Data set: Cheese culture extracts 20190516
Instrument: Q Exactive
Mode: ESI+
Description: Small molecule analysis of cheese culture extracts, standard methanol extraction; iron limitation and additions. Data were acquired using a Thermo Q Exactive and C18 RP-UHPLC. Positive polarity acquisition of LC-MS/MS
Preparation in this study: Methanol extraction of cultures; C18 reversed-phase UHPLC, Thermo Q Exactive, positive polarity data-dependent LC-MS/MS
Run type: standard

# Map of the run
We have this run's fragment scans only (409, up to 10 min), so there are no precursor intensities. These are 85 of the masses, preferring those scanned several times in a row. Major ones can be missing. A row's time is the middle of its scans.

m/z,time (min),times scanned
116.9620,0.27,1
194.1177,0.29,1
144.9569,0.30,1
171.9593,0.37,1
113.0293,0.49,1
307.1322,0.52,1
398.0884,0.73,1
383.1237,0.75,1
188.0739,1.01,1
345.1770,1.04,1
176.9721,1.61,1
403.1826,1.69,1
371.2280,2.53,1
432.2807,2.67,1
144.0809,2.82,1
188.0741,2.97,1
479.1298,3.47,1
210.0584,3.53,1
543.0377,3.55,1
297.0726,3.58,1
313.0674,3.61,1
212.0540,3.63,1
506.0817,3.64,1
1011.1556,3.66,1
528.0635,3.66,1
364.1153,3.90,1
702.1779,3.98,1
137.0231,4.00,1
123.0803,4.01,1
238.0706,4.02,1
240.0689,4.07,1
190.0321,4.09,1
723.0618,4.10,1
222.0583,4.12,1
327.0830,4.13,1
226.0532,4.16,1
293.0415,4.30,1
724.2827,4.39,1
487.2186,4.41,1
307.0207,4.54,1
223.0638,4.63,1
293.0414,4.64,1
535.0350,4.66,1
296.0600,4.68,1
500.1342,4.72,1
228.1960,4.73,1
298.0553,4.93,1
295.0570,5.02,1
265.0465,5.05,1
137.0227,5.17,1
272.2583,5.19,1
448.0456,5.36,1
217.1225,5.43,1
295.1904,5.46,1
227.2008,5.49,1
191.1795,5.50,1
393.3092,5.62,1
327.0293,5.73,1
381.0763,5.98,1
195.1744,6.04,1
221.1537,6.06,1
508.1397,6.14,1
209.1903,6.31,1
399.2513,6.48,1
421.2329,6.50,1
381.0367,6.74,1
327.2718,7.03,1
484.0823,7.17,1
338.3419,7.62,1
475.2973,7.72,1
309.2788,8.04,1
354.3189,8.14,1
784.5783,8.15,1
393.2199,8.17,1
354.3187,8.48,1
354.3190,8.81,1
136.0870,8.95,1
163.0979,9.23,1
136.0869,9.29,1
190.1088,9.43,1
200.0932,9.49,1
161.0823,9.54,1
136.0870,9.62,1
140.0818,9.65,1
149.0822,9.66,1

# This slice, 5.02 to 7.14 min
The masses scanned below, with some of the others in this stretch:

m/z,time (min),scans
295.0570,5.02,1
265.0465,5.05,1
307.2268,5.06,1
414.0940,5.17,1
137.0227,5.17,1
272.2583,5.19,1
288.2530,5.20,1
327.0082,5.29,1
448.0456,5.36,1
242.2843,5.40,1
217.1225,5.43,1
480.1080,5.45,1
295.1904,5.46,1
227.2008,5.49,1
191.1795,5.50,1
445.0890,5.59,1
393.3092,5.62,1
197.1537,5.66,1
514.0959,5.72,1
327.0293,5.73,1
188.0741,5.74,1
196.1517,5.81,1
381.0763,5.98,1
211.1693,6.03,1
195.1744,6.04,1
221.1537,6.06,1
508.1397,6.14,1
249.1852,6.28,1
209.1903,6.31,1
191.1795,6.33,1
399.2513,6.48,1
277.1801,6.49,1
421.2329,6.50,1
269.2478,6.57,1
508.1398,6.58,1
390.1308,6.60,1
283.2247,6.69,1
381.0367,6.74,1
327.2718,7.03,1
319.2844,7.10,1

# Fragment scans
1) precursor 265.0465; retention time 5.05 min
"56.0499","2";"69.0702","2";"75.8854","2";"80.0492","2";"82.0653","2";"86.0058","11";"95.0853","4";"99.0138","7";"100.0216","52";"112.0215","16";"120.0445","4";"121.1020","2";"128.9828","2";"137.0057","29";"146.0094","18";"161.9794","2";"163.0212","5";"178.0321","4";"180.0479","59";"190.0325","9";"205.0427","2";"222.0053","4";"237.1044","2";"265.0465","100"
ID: Fragment formulas: 180.0479 C9H10NOS+, 146.0094 C5H8NS2+, 137.0057 C7H5OS+, 100.0216 C4H6NS+. Ion C12H13N2OS2+, likely [M+H]+ of C12H12N2OS2; structure open. Estimated probability 0.98.
Candidates for C12H12N2OS2 [M+H]+, with the chance of each: Oc1ccccc1C1=NC(C2N=CCS2)CS1 (in silico): 15% | not listed: 85%

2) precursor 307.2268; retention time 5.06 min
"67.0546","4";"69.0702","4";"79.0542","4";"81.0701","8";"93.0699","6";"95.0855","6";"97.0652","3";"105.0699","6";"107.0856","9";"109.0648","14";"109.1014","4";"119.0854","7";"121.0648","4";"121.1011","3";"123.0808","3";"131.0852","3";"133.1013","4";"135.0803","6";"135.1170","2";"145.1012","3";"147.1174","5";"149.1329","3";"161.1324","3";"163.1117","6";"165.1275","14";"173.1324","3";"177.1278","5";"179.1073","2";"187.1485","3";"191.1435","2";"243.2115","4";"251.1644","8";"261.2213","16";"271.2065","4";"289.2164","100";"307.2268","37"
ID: Ion formula C19H31O3+; adduct and structure open. Estimated probability 1.00.

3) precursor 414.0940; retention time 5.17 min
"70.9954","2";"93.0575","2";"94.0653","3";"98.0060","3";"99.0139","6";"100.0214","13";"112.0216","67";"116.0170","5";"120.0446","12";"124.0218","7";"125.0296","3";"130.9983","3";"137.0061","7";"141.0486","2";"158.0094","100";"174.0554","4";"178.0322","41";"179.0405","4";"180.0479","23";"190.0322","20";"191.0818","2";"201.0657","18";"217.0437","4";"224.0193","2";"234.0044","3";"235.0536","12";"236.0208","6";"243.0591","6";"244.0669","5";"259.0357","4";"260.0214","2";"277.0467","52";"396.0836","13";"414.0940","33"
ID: Assigned product ions: 277.0467 C13H13N2OS2+, 158.0094 C6H8NS2+, 112.0216 C5H6NS+. Ion C20H20N3O3S2+, likely [M+H]+ of C20H19N3O3S2; structure open. Estimated probability 0.94.

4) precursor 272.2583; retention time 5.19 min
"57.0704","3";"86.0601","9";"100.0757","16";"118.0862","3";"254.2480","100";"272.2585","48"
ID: Fragment formulas: 254.2480 C16H32NO+, 100.0757 C5H10NO+. Ion C16H34NO2+, likely [M+H]+ of C16H33NO2; structure open. Estimated probability 0.81.
Candidates for C16H33NO2 [M+H]+, with the chance of each: CCCCCCCCCCCCN1CCOC(O)C1 (in silico): 11% | not listed: 89%

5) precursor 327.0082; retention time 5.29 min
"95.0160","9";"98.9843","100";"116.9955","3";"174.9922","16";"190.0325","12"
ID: Ion formula C9H19Cl3O4P+; adduct and structure open. Estimated probability 0.97.

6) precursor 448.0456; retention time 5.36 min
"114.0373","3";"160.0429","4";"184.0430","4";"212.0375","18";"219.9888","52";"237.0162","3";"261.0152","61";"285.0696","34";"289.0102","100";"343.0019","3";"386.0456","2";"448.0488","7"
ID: Ion C19H18N3O4S3+, likely [M+H]+ of C19H17N3O4S3; structure open. Estimated probability 0.97.

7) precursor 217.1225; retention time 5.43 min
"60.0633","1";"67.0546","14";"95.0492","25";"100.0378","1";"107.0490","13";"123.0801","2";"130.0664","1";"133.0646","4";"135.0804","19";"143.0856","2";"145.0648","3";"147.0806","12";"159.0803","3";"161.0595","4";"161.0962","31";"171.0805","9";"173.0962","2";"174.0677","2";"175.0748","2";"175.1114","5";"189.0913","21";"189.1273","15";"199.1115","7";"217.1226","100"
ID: Ion formula C14H17O2+; adduct and structure open. Estimated probability 0.99.

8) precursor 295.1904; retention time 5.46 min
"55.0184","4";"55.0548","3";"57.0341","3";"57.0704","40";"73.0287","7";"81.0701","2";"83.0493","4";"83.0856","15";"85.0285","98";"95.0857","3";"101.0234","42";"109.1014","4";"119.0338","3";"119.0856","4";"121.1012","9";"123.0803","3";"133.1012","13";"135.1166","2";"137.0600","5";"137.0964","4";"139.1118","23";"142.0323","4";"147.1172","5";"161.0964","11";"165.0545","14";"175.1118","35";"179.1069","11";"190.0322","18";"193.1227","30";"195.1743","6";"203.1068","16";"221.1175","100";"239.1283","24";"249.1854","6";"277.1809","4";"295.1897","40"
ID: Assigned ions: 221.1175 C13H17O3+, 101.0234 C4H5O3+, 85.0285 C4H5O2+, 57.0704 C4H9+. Ion C17H27O4+, likely [M+H]+ of C17H26O4; structure open. Estimated probability 0.88.

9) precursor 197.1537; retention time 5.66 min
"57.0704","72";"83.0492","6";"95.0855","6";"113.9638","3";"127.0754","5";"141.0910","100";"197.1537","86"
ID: Ion formula C12H21O2+; adduct and structure open. Estimated probability 1.00.

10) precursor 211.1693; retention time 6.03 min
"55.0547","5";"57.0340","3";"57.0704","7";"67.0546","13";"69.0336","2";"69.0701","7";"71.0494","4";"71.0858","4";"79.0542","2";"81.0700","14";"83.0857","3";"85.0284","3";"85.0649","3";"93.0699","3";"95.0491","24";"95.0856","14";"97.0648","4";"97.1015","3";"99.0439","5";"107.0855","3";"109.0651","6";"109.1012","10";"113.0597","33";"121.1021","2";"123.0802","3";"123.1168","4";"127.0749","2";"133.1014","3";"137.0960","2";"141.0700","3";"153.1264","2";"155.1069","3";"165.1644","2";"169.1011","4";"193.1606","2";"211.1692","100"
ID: Assigned product ions: 113.0597 C6H9O2+, 109.1012 C8H13+, 95.0856 C7H11+, 95.0491 C6H7O+, 81.0700 C6H9+, 67.0546 C5H7+. Ion formula C13H23O2+; adduct and structure open. Estimated probability 0.98.

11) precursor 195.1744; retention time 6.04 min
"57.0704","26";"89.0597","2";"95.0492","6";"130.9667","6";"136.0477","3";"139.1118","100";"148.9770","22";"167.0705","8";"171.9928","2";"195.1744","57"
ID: Mass differences fit C4H8 to 139.1118. Ion C13H23O+, likely [M+H]+ of C13H22O; structure open. Estimated probability 0.81.

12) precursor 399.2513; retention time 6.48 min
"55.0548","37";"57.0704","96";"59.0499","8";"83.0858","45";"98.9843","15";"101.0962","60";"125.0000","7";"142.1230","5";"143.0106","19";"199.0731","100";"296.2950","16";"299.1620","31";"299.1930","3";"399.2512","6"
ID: Best structure, with high confidence: Tri(butoxyethyl)phosphate, CCCCOCCOP(=O)(OCCOCCCC)OCCOCCCC (C18H39O7P, [M+H]+). Estimated probability 0.97.
Candidates for C18H39O7P [M+H]+, with the chance of each: Tri(butoxyethyl)phosphate, CCCCOCCOP(=O)(OCCOCCCC)OCCOCCCC: 97% | not listed: 3%

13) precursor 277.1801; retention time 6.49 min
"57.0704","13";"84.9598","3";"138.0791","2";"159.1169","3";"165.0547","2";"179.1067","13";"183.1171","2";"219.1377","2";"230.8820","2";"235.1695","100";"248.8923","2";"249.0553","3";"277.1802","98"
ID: Assigned ions: 235.1695 C15H23O2+, 179.1067 C11H15O2+, 57.0704 C4H9+. Ion formula C17H25O3+; adduct and structure open. Estimated probability 0.99.

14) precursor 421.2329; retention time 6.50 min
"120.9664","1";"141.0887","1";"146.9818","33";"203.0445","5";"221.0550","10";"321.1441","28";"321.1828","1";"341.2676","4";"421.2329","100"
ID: Comes out with scan 12, and the two masses fit one molecule, C18H39O7P, as [M+H]+ there and [M+Na]+ here. So this ion is probably C18H39NaO7P+.
Candidates for C18H39O7P [M+Na]+, with the chance of each: Tri(butoxyethyl)phosphate, CCCCOCCOP(=O)(OCCOCCCC)OCCOCCCC: 17% | not listed: 83%

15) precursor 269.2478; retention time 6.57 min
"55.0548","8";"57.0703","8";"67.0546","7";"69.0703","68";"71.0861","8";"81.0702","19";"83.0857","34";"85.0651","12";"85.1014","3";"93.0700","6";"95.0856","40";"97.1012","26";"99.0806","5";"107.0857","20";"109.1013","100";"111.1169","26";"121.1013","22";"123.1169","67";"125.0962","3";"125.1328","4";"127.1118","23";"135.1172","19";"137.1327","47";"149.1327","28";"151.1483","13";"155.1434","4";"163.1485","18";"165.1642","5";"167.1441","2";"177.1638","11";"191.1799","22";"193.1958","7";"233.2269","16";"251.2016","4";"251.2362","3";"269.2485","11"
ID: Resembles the [M+H]+ spectrum of FA 16:1 (m/z 255.2319); the precursor differs by +CH2. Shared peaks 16, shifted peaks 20. Ion C17H33O2+, neutral C17H32O2. Likely change: one more CH2 (methylated form or homolog). The formula is firmer than the structure.

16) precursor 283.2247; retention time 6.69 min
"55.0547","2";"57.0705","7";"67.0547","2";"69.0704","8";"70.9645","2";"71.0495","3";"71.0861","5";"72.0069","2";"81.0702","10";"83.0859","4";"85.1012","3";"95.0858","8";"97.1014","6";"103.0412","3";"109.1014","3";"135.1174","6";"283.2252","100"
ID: Unassigned.

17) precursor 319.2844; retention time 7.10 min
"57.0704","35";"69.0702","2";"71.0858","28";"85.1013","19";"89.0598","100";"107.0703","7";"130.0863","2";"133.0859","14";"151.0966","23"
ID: Assigned ions: 151.0966 C6H15O4+, 107.0703 C4H11O3+, 85.1013 C6H13+, 71.0858 C5H11+, 57.0704 C4H9+. Triethylene Glycol Monododecyl Ether, C18H38O4, [M+H]+, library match (level 2). SMILES CCCCCCCCCCCCOCCOCCOCCO Branching and double-bond position are not determined by this spectrum.

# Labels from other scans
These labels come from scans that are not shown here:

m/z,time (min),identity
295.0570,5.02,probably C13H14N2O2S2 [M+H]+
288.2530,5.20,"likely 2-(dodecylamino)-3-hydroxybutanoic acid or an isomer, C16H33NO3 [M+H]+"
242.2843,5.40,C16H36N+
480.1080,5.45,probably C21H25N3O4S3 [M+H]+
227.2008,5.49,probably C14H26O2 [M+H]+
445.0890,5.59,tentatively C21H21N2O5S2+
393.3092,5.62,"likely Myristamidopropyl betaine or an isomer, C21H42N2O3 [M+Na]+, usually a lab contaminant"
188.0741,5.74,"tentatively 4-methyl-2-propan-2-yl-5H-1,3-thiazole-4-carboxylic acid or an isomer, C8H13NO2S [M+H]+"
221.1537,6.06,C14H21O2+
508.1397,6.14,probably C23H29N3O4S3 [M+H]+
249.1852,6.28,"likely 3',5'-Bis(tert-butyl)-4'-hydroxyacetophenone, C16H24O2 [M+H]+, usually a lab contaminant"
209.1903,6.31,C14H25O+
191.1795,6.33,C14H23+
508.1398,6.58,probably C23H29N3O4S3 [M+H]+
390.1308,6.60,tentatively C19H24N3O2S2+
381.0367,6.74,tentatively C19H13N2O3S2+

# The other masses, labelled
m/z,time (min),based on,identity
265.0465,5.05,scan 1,probably C12H12N2OS2 [M+H]+
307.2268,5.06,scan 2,C19H31O3+
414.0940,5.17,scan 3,probably C20H19N3O3S2 [M+H]+
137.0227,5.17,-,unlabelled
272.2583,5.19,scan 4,probably C16H33NO2 [M+H]+
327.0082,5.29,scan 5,C9H19Cl3O4P+
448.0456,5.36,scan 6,probably C19H17N3O4S3 [M+H]+
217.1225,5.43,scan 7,C14H17O2+
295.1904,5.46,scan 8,probably C17H26O4 [M+H]+
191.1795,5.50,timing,probably [M+H-2H2O]+ of the molecule that gives 227.2008 (C14H26O2)
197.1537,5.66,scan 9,C12H21O2+
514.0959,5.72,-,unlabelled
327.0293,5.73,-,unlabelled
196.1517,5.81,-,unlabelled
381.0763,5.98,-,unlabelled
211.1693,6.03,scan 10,C13H23O2+
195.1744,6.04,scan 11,probably C13H22O [M+H]+
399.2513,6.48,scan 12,"Tri(butoxyethyl)phosphate, C18H39O7P [M+H]+, usually a lab contaminant"
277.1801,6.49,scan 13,C17H25O3+
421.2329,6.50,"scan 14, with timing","probably [M+Na]+ of the molecule that gives 399.2513 (Tri(butoxyethyl)phosphate), usually a lab contaminant"
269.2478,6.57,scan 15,probably C17H32O2 [M+H]+
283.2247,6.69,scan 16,unlabelled
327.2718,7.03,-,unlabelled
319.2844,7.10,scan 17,"putatively Triethylene Glycol Monododecyl Ether or an isomer, C18H38O4 [M+H]+, usually a lab contaminant"

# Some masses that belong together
- At 5.49 min, 2 masses probably come from one molecule, C14H26O2: 227.2008 [M+H]+ and 191.1795 [M+H-2H2O]+.
- At 6.48 min, 2 masses probably come from one molecule, Tri(butoxyethyl)phosphate (C18H39O7P), usually a lab contaminant: 399.2513 [M+H]+ and 421.2329 [M+Na]+.